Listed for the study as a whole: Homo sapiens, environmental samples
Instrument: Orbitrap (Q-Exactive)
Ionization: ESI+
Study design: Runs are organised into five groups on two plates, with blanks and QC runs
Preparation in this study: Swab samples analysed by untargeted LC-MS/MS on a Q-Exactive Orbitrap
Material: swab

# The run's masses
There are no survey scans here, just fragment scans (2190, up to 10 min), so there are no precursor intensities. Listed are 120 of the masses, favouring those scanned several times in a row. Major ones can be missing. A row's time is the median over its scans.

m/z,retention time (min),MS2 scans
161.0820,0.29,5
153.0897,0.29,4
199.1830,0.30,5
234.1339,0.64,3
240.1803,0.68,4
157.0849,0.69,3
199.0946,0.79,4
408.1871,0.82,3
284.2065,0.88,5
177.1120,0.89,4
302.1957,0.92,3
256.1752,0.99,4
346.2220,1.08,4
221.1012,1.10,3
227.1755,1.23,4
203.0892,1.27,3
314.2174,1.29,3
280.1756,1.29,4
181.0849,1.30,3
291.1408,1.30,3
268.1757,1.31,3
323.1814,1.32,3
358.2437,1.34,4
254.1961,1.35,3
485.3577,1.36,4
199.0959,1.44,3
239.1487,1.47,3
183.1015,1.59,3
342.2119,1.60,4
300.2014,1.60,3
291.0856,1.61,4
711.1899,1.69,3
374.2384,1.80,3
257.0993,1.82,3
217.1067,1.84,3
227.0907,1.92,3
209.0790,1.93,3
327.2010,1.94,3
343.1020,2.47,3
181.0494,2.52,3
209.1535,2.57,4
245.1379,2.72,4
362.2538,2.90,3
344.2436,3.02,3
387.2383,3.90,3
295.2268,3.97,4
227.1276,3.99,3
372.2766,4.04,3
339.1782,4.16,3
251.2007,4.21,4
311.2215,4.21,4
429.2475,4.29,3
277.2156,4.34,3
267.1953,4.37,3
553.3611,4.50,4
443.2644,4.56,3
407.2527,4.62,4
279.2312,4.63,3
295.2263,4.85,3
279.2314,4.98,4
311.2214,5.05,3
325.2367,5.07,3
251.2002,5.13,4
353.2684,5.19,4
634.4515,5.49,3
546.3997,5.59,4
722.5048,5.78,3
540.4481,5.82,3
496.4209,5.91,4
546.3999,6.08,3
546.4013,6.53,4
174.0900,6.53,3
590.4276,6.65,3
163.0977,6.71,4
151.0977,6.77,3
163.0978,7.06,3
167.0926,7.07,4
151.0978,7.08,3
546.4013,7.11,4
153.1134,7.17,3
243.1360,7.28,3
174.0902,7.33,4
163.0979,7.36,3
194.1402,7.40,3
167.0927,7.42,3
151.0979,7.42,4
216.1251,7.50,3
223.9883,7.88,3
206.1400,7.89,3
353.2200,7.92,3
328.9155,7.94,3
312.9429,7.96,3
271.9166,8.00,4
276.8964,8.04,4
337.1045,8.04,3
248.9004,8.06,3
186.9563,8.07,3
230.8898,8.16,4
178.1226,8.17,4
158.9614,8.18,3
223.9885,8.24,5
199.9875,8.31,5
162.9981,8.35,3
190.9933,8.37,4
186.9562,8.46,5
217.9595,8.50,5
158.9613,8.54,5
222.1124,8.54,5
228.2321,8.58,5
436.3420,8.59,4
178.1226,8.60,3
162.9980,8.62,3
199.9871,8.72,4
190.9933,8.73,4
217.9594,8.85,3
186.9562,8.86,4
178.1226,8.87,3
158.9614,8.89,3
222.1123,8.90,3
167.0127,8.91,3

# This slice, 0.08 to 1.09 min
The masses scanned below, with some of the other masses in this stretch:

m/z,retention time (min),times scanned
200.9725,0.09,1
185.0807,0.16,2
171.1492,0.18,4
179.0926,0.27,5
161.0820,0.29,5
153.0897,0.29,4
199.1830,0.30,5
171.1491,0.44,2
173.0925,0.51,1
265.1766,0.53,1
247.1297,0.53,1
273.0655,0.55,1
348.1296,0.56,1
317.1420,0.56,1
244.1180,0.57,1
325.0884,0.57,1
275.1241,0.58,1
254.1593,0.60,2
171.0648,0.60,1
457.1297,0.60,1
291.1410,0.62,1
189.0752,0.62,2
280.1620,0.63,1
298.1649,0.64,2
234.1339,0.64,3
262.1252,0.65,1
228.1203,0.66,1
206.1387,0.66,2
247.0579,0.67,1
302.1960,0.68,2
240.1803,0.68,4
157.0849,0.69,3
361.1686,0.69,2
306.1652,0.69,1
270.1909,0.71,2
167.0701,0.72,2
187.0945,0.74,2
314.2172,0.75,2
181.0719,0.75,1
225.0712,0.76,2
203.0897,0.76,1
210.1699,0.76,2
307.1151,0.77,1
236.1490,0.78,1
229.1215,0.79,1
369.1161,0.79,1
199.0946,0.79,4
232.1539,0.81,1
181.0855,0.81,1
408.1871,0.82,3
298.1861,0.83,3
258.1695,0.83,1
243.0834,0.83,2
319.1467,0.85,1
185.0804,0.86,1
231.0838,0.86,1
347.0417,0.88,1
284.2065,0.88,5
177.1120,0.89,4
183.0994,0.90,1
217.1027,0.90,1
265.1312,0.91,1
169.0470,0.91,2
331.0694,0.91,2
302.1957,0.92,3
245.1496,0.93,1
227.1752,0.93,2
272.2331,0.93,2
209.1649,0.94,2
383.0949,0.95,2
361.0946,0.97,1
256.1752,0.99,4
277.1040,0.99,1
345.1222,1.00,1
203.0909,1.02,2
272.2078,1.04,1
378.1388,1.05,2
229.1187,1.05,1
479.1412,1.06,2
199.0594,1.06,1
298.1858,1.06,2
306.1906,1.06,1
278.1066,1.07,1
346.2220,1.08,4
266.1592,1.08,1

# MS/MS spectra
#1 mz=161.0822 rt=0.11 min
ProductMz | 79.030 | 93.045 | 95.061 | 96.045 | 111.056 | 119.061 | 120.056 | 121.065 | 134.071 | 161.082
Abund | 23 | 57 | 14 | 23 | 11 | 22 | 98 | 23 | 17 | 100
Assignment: Ion formula C8H9N4+; adduct and structure open.
Annotated peaks:
  161.082 C8H9N4+ (precursor)
  134.071 C7H8N3+ (HCN lost)
  121.065 C6H7N3+•
  120.056 C6H6N3+ (C2H3N lost)
  119.061 C7H7N2+ (CH2N2 lost)
  95.061 C5H7N2+ (C3H2N2 lost)
  93.045 C5H5N2+ (C3H4N2 lost)
  79.030 C4H3N2+ (C4H6N2 lost)

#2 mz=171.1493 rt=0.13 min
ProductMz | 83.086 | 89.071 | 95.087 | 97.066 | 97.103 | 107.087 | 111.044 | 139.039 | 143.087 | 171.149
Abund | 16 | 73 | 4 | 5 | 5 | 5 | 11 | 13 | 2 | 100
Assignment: C9H19N2O+; most likely C9H18N2O as [M+H]+. No structure assigned.
Ranked candidates for C9H18N2O [M+H]+:
  3-Cyclohexyl-1,1-dimethylurea, CN(C)C(=O)NC1CCCCC1, p=0.25
  1-Cyclohexyl-3-ethylurea, CCNC(=O)NC1CCCCC1, p=0.05
  none of these, p=0.70
Annotated peaks:
  171.149 C9H19N2O+ (precursor)
  89.071 C3H9N2O+ (C6H10 lost)
  83.086 C6H11+ (C3H8N2O lost)

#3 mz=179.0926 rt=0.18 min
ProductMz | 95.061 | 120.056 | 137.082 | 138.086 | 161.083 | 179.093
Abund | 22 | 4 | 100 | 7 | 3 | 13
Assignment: Ion formula C8H11N4O+; adduct and structure open.
Annotated peaks:
  179.093 C8H11N4O+ (precursor)
  137.082 C6H9N4+ (C2H2O lost)
  95.061 C5H7N2+ (C3H4N2O lost)

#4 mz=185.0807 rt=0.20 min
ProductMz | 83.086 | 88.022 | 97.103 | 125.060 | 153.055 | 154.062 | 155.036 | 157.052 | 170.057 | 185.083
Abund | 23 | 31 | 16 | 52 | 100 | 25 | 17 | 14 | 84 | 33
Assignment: C9H13O4+; most likely C9H12O4 as [M+H]+. No structure assigned.
Annotated peaks:
  170.057 C8H10O4+•
  154.062 C8H10O3+•
  153.055 C8H9O3+ (CH4O lost)
  125.060 C7H9O2+ (C2H4O2 lost)
  83.086 C6H11+ (C3H2O4 lost)

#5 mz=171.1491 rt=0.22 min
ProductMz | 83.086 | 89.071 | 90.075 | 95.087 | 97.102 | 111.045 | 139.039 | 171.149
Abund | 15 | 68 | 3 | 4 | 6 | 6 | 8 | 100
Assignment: C9H19N2O+; most likely C9H18N2O as [M+H]+. No structure assigned.
Ranked candidates for C9H18N2O [M+H]+:
  3-Cyclohexyl-1,1-dimethylurea, CN(C)C(=O)NC1CCCCC1, p=0.25
  1-Cyclohexyl-3-ethylurea, CCNC(=O)NC1CCCCC1, p=0.05
  none of these, p=0.70
Annotated peaks:
  171.149 C9H19N2O+ (precursor)
  89.071 C3H9N2O+ (C6H10 lost)
  83.086 C6H11+ (C3H8N2O lost)

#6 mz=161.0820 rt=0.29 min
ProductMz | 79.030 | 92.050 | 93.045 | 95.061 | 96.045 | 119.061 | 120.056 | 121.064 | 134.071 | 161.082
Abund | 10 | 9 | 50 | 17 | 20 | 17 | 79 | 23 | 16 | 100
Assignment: Ion formula C8H9N4+; adduct and structure open.
Annotated peaks:
  161.082 C8H9N4+ (precursor)
  134.071 C7H8N3+ (HCN lost)
  121.064 C6H7N3+•
  120.056 C6H6N3+ (C2H3N lost)
  119.061 C7H7N2+ (CH2N2 lost)
  95.061 C5H7N2+ (C3H2N2 lost)
  93.045 C5H5N2+ (C3H4N2 lost)
  92.050 C6H6N+ (C2H3N3 lost)
  79.030 C4H3N2+ (C4H6N2 lost)

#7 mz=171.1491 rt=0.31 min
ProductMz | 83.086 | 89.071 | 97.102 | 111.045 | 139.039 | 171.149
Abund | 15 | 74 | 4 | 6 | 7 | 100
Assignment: C9H19N2O+; most likely C9H18N2O as [M+H]+. No structure assigned.
Ranked candidates for C9H18N2O [M+H]+:
  3-Cyclohexyl-1,1-dimethylurea, CN(C)C(=O)NC1CCCCC1, p=0.25
  1-Cyclohexyl-3-ethylurea, CCNC(=O)NC1CCCCC1, p=0.05
  none of these, p=0.70
Annotated peaks:
  171.149 C9H19N2O+ (precursor)
  89.071 C3H9N2O+ (C6H10 lost)
  83.086 C6H11+ (C3H8N2O lost)

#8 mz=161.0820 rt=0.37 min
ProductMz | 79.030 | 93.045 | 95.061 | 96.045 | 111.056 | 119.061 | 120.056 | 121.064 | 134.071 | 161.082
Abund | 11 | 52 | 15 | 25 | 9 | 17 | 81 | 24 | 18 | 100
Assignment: Ion formula C8H9N4+; adduct and structure open.
Annotated peaks:
  161.082 C8H9N4+ (precursor)
  134.071 C7H8N3+ (HCN lost)
  121.064 C6H7N3+•
  120.056 C6H6N3+ (C2H3N lost)
  119.061 C7H7N2+ (CH2N2 lost)
  95.061 C5H7N2+ (C3H2N2 lost)
  93.045 C5H5N2+ (C3H4N2 lost)
  79.030 C4H3N2+ (C4H6N2 lost)

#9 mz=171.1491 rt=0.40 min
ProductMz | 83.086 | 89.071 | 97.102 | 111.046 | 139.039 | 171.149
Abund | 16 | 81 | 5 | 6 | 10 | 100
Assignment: C9H19N2O+; most likely C9H18N2O as [M+H]+. No structure assigned.
Ranked candidates for C9H18N2O [M+H]+:
  3-Cyclohexyl-1,1-dimethylurea, CN(C)C(=O)NC1CCCCC1, p=0.25
  1-Cyclohexyl-3-ethylurea, CCNC(=O)NC1CCCCC1, p=0.05
  none of these, p=0.70
Annotated peaks:
  171.149 C9H19N2O+ (precursor)
  97.102 C7H13+ (C2H6N2O lost)
  89.071 C3H9N2O+ (C6H10 lost)
  83.086 C6H11+ (C3H8N2O lost)

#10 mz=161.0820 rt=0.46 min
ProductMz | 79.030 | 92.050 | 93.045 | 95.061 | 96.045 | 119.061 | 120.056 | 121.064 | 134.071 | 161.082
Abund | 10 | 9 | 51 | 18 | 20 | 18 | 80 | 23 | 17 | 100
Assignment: Ion formula C8H9N4+; adduct and structure open.
Annotated peaks:
  161.082 C8H9N4+ (precursor)
  134.071 C7H8N3+ (HCN lost)
  121.064 C6H7N3+•
  120.056 C6H6N3+ (C2H3N lost)
  119.061 C7H7N2+ (CH2N2 lost)
  95.061 C5H7N2+ (C3H2N2 lost)
  93.045 C5H5N2+ (C3H4N2 lost)
  92.050 C6H6N+ (C2H3N3 lost)
  79.030 C4H3N2+ (C4H6N2 lost)

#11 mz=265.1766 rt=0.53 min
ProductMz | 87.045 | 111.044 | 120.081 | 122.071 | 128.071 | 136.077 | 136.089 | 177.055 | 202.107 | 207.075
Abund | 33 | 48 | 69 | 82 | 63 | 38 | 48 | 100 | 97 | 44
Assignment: Low-mass fragments fit 122.071 C6H8N3+.

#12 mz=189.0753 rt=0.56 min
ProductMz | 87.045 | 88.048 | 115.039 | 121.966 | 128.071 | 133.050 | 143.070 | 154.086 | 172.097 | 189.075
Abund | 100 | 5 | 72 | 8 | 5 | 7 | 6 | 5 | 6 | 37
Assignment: Ion formula C8H13O5+; adduct and structure open.
Annotated peaks:
  189.075 C8H13O5+ (precursor)
  143.070 C7H11O3+ (CH2O2 lost)
  133.050 C5H9O4+ (C3H4O lost)
  115.039 C5H7O3+ (C3H6O2 lost)
  87.045 C4H7O2+ (C4H6O3 lost)

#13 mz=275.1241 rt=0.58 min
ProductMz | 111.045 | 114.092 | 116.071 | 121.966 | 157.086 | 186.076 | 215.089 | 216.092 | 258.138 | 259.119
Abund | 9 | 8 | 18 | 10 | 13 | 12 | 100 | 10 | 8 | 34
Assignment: Low-mass fragments fit 157.086 C8H13O3+, 116.071 C5H10NO2+, 114.092 C6H12NO+, 111.045 C6H7O2+.

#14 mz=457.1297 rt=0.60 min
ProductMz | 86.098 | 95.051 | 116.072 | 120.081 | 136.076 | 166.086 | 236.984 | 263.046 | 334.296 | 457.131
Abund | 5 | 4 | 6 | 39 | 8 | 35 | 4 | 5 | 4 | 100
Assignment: Low-mass fragments fit 136.076 C8H10NO+, 120.081 C8H10N+.

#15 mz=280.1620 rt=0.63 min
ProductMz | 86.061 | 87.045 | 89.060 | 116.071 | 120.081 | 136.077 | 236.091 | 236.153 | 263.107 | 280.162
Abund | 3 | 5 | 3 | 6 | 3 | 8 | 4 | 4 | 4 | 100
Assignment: Ion formula probably C12H23N3NaO3+. This ion alone may not settle the call.

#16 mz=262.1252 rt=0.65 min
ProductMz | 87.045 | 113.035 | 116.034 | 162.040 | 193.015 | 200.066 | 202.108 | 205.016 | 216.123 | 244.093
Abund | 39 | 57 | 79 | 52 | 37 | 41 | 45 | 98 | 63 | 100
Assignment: Unknown.

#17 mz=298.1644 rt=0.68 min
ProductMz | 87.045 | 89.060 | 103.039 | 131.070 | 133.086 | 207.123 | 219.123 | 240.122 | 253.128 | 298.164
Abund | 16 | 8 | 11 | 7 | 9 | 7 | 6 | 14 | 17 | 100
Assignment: Ion formula probably C15H24NO5+.
Annotated peaks:
  298.164 C15H24NO5+ (precursor)
  240.122 C12H18NO4+ (C3H6O lost)
  219.123 C10H19O5+ (C5H5N lost)
  207.123 C9H19O5+ (C6H5N lost)
  131.070 C6H11O3+ (C9H13NO2 lost)
  103.039 C4H7O3+ (C11H17NO2 lost)
  89.060 C4H9O2+
  87.045 C4H7O2+

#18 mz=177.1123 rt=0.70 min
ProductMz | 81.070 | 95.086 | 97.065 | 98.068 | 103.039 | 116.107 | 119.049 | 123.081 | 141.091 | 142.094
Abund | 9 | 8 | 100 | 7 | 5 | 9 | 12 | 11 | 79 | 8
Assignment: C8H17O4+; most likely C8H16O4 as [M+H]+. No structure assigned.
Ranked candidates for C8H16O4 [M+H]+:
  CC(O)C1(O)CCC(O)OC1C (in silico), p=0.18
  2,3-Dihydropyrenophorolic acid, CC(O)CCC(O)CCC(=O)O, p=0.04
  none of these, p=0.78
Annotated peaks:
  141.091 C8H13O2+ (2 H2O lost)
  123.081 C8H11O+ (3 H2O lost)
  103.039 C4H7O3+ (C4H10O lost)
  97.065 C6H9O+
  95.086 C7H11+
  81.070 C6H9+

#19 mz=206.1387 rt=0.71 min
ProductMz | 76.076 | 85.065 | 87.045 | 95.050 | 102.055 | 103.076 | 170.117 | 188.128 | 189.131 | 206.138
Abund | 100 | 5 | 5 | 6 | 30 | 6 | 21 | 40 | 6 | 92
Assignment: [M+H]+ of C9H19NO4. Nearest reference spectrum Dexpanthenol, CC(C)(CO)C(O)C(=O)NCCCO; the fit is partial, so an isomer is as likely.
Annotated peaks:
  206.138 C9H20NO4+ (precursor)
  188.128 C9H18NO3+ (H2O lost)
  170.117 C9H16NO2+ (2 H2O lost)
  103.076 C5H11O2+ (C4H9NO2 lost)
  102.055 C4H8NO2+ (C5H12O2 lost)
  95.050 C6H7O+
  85.065 C5H9O+ (C4H11NO3 lost)
  76.076 C3H10NO+ (C6H10O3 lost)

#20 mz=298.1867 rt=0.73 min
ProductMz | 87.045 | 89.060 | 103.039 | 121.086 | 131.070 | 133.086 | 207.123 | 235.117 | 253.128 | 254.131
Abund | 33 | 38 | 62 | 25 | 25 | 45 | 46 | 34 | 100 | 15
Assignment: C12H28NO7+; most likely C12H24O7 as [M+NH4]+. No structure assigned. Likely class: Carboxylic acids and derivatives.
Ranked candidates for C12H24O7 [M+NH4]+:
  CCOC(=O)COCCOCCOCCOCCO, p=0.48
  none of these, p=0.52
Annotated peaks:
  253.128 C10H21O7+ (C2H7N lost)
  235.117 C10H19O6+
  207.123 C9H19O5+ (C3H9NO2 lost)
  131.070 C6H11O3+
  121.086 C5H13O3+ (C7H15NO4 lost)
  103.039 C4H7O3+
  89.060 C4H9O2+
  87.045 C4H7O2+

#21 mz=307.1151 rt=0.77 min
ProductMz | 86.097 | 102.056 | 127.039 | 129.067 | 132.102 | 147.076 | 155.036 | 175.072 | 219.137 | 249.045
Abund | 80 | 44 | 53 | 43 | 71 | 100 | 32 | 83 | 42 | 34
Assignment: Low-mass fragments fit 147.076 C5H11N2O3+, 132.102 C6H14NO2+, 127.039 C6H7O3+, 86.097 C5H12N+.

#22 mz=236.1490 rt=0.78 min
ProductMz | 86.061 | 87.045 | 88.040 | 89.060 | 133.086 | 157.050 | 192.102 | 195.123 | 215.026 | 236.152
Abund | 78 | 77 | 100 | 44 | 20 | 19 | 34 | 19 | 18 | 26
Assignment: C10H22NO5+; most likely C10H21NO5 as [M+H]+. No structure assigned.
Annotated peaks:
  236.152 C10H22NO5+ (precursor)
  195.123 C8H19O5+ (C2H3N lost)
  89.060 C4H9O2+ (C6H13NO3 lost)
  88.040 C3H6NO2+ (C7H16O3 lost)
  87.045 C4H7O2+ (C6H15NO3 lost)
  86.061 C4H8NO+ (C6H14O4 lost)

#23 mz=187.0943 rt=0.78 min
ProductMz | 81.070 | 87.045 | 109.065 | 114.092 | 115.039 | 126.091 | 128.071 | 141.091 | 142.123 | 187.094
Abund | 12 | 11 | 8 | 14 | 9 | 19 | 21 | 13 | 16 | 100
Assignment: Low-mass fragments fit 128.071 C6H10NO2+, 115.039 C5H7O3+, 114.092 C6H12NO+.

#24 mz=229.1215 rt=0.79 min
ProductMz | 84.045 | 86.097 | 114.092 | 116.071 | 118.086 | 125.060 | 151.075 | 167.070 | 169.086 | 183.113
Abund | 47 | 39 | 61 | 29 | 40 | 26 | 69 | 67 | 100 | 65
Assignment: Mass differences fit C6H6 to 151.075. Low-mass fragments fit 125.060 C7H9O2+, 86.097 C5H12N+.

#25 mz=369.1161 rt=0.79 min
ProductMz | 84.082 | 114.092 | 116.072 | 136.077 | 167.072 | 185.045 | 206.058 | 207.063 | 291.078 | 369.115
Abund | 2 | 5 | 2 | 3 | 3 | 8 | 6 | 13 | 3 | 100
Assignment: Mass differences fit C6H10O5 to 207.063.

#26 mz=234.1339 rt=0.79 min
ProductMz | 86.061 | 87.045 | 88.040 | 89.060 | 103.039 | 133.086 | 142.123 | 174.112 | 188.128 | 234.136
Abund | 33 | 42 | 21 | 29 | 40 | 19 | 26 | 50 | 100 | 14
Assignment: C10H20NO5+; most likely C10H19NO5 as [M+H]+. No structure assigned.
Annotated peaks:
  234.136 C10H20NO5+ (precursor)
  188.128 C9H18NO3+ (CH2O2 lost)
  174.112 C8H16NO3+ (C2H4O2 lost)
  142.123 C8H16NO+ (C2H4O4 lost)
  103.039 C4H7O3+ (C6H13NO2 lost)
  89.060 C4H9O2+ (C6H11NO3 lost)
  88.040 C3H6NO2+ (C7H14O3 lost)
  87.045 C4H7O2+ (C6H13NO3 lost)
  86.061 C4H8NO+ (C6H12O4 lost)

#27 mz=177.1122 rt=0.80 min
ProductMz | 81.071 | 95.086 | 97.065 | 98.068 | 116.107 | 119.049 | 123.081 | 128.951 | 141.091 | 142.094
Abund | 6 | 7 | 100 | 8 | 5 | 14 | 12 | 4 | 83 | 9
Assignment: C8H17O4+; most likely C8H16O4 as [M+H]+. No structure assigned.
Ranked candidates for C8H16O4 [M+H]+:
  CC(O)C1(O)CCC(O)OC1C (in silico), p=0.18
  2,3-Dihydropyrenophorolic acid, CC(O)CCC(O)CCC(=O)O, p=0.04
  none of these, p=0.78
Annotated peaks:
  141.091 C8H13O2+ (2 H2O lost)
  123.081 C8H11O+ (3 H2O lost)
  97.065 C6H9O+
  95.086 C7H11+
  81.071 C6H9+

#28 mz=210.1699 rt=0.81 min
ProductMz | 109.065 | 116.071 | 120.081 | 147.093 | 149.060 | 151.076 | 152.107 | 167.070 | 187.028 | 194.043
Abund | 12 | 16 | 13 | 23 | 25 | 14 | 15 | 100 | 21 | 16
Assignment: No confident match or formula.

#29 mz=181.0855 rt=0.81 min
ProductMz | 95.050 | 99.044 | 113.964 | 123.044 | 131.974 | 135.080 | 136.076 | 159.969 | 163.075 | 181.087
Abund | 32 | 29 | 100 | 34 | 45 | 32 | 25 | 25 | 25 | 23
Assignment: Ion formula probably C10H13O3+.

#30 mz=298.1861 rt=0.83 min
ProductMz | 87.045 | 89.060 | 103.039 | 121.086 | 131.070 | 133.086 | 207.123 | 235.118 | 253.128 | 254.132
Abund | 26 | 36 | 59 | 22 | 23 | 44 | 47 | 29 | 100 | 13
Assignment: C12H28NO7+; most likely C12H24O7 as [M+NH4]+. No structure assigned.
Ranked candidates for C12H24O7 [M+NH4]+:
  CCOC(=O)COCCOCCOCCOCCO, p=0.48
  none of these, p=0.52
Annotated peaks:
  253.128 C10H21O7+ (C2H7N lost)
  235.118 C10H19O6+
  207.123 C9H19O5+ (C3H9NO2 lost)
  131.070 C6H11O3+
  121.086 C5H13O3+ (C7H15NO4 lost)
  103.039 C4H7O3+
  89.060 C4H9O2+
  87.045 C4H7O2+

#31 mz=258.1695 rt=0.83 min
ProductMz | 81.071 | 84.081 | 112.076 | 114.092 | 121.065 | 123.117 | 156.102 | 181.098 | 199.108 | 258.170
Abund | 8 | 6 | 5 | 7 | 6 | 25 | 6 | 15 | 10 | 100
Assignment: Ion formula probably C13H24NO4+. A better scan would help confirm this.
Annotated peaks:
  258.170 C13H24NO4+ (precursor)
  156.102 C8H14NO2+ (C5H10O2 lost)
  123.117 C9H15+ (C4H9NO4 lost)
  121.065 C8H9O+
  114.092 C6H12NO+ (C7H12O3 lost)
  112.076 C6H10NO+ (C7H14O3 lost)
  84.081 C5H10N+ (C8H14O4 lost)
  81.071 C6H9+ (C7H15NO4 lost)

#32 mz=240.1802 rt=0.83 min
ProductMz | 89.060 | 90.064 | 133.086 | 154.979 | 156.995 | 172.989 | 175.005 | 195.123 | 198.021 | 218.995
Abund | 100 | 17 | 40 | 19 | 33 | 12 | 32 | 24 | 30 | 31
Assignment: Ion formula C10H26NO5+; adduct and structure open. A better scan would help confirm this. Some main peaks are unassigned, so the spectrum may be mixed.

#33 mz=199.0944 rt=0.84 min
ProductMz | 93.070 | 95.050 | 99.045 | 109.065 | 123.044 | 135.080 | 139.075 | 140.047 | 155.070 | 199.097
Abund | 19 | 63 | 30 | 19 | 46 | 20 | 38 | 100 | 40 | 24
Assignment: Low-mass fragments fit 155.070 C8H11O3+, 123.044 C7H7O2+.

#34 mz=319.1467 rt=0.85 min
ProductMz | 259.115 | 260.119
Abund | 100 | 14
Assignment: Ranked ion formulas (unconfirmed): C17H23N2O2S+, score 0.13.

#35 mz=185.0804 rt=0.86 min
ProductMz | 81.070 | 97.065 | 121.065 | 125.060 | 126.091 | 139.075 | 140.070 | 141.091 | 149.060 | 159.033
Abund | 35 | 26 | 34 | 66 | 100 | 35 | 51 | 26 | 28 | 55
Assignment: Ion formula C9H13O4+; adduct and structure open.
Annotated peaks:
  149.060 C9H9O2+ (2 H2O lost)
  141.091 C8H13O2+ (CO2 lost)
  139.075 C8H11O2+ (CH2O2 lost)
  125.060 C7H9O2+ (C2H4O2 lost)
  121.065 C8H9O+ (CH2O2 + H2O lost)
  97.065 C6H9O+ (C3H4O3 lost)
  81.070 C6H9+ (C3H4O4 lost)

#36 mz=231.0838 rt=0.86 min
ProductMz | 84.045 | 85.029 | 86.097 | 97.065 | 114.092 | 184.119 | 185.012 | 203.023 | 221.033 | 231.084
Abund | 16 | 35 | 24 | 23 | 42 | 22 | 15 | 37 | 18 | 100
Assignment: Unassigned.

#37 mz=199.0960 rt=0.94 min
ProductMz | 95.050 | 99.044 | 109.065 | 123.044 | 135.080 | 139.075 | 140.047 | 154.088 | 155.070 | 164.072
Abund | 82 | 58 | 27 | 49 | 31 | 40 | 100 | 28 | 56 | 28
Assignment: Ion formula C10H15O4+; adduct and structure open.
Annotated peaks:
  155.070 C8H11O3+ (C2H4O lost)
  140.047 C7H8O3+•
  139.075 C8H11O2+ (C2H4O2 lost)
  135.080 C9H11O+ (CH2O2 + H2O lost)
  123.044 C7H7O2+ (C3H8O2 lost)
  109.065 C7H9O+ (C3H6O3 lost)
  99.044 C5H7O2+ (C5H8O2 lost)
  95.050 C6H7O+ (C4H8O3 lost)

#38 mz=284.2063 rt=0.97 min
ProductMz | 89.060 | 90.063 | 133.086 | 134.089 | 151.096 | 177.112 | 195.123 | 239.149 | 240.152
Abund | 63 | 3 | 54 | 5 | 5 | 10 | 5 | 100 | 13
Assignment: [M+NH4]+ of C12H26O6; best candidate, uncertain: 3,6,9,12,15-Pentaoxaheptadecan-1-ol, CCOCCOCCOCCOCCOCCO.
Ranked candidates for C12H26O6 [M+NH4]+:
  3,6,9,12,15-Pentaoxaheptadecan-1-ol, CCOCCOCCOCCOCCOCCO, p=0.55
  none of these, p=0.45
Annotated peaks:
  239.149 C10H23O6+ (C2H7N lost)
  195.123 C8H19O5+ (C4H11NO lost)
  151.096 C6H15O4+ (C6H15NO2 lost)
  89.060 C4H9O2+

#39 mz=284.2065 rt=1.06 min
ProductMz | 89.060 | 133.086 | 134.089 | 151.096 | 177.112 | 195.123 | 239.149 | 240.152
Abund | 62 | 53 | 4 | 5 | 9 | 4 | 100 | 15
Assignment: [M+NH4]+ of C12H26O6; best candidate, uncertain: 3,6,9,12,15-Pentaoxaheptadecan-1-ol, CCOCCOCCOCCOCCOCCO.
Ranked candidates for C12H26O6 [M+NH4]+:
  3,6,9,12,15-Pentaoxaheptadecan-1-ol, CCOCCOCCOCCOCCOCCO, p=0.55
  none of these, p=0.45
Annotated peaks:
  239.149 C10H23O6+ (C2H7N lost)
  151.096 C6H15O4+ (C6H15NO2 lost)
  89.060 C4H9O2+

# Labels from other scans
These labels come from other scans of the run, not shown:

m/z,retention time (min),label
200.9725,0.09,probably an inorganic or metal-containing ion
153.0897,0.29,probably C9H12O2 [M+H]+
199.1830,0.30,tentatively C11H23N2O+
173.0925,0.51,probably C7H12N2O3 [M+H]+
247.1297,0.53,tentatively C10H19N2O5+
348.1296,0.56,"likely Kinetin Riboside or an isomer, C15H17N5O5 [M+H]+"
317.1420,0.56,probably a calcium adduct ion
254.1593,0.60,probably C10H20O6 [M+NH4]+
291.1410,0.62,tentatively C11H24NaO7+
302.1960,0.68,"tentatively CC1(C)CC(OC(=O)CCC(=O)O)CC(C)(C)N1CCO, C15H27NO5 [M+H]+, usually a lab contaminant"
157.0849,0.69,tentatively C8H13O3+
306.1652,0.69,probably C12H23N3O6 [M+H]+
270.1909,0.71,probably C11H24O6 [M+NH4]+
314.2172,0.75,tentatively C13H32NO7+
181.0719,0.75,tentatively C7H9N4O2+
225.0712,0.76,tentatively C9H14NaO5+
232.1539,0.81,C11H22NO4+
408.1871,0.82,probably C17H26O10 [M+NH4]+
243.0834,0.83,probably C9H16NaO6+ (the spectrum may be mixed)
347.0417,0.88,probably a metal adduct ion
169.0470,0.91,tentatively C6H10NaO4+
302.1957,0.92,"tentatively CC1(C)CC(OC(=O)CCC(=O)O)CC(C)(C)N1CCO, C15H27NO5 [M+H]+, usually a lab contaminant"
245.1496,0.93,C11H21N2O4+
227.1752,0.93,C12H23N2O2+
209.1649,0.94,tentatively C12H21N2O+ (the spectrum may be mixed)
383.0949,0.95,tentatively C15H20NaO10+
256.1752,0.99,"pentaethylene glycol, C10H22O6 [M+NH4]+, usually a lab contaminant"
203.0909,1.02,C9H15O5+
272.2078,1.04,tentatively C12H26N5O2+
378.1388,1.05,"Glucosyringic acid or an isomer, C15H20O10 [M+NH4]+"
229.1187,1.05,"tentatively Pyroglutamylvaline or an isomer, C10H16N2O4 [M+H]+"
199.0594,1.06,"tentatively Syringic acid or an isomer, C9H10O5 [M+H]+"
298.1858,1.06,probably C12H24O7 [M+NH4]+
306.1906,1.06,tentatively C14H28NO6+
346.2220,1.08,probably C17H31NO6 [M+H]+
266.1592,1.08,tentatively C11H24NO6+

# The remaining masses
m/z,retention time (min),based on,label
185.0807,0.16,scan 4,probably C9H12O4 [M+H]+
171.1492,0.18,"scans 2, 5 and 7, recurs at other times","probably C9H18N2O [M+H]+ (perhaps background, or a peak's tail)"
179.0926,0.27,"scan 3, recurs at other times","C8H11N4O+ (perhaps background, or a peak's tail)"
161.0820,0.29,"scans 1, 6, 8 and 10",C8H9N4+
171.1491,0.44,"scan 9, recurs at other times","probably C9H18N2O [M+H]+ (perhaps background, or a peak's tail)"
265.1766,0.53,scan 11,unknown
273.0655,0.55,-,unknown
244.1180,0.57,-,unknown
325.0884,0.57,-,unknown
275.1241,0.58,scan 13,unknown
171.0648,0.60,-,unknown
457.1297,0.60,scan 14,unknown
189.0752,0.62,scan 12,C8H13O5+
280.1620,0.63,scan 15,tentatively C12H23N3NaO3+
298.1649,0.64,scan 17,tentatively C15H24NO5+
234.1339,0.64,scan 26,probably C10H19NO5 [M+H]+
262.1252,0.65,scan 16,unknown
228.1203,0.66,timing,probably [M+Na]+ of the molecule that gives 206.1387 (tentatively Dexpanthenol or an isomer)
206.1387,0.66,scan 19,"tentatively Dexpanthenol or an isomer, C9H19NO4 [M+H]+"
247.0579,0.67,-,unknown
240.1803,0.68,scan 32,probably C10H26NO5+ (the spectrum may be mixed)
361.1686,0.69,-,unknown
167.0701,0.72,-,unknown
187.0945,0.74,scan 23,unknown
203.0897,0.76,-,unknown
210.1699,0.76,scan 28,unknown
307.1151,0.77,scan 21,unknown
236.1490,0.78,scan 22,probably C10H21NO5 [M+H]+
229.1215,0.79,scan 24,unknown
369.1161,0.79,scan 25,unknown
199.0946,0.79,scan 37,C10H15O4+
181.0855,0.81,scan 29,tentatively C10H13O3+
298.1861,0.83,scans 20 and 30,probably C12H24O7 [M+NH4]+
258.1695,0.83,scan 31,tentatively C13H24NO4+
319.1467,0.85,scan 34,unknown
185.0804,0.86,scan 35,C9H13O4+
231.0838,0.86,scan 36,unknown
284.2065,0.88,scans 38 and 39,"tentatively 3,6,9,12,15-Pentaoxaheptadecan-1-ol, C12H26O6 [M+NH4]+, usually a lab contaminant"
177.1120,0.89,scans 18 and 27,probably C8H16O4 [M+H]+
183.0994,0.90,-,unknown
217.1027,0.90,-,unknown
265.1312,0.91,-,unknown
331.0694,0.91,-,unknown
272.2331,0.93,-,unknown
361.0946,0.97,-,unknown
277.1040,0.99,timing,"probably [M+K]+ of the molecule that gives 256.1752 (pentaethylene glycol), usually a lab contaminant"
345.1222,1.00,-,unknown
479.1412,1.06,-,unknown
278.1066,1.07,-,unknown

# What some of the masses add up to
- At 0.66 min, 2 masses probably come from one molecule, tentatively Dexpanthenol or an isomer (C9H19NO4): 206.1387 [M+H]+ and 228.1203 [M+Na]+.
- At 0.99 min, 2 masses probably come from one molecule, pentaethylene glycol (C10H22O6), usually a lab contaminant: 256.1752 [M+NH4]+ and 277.1040 [M+K]+.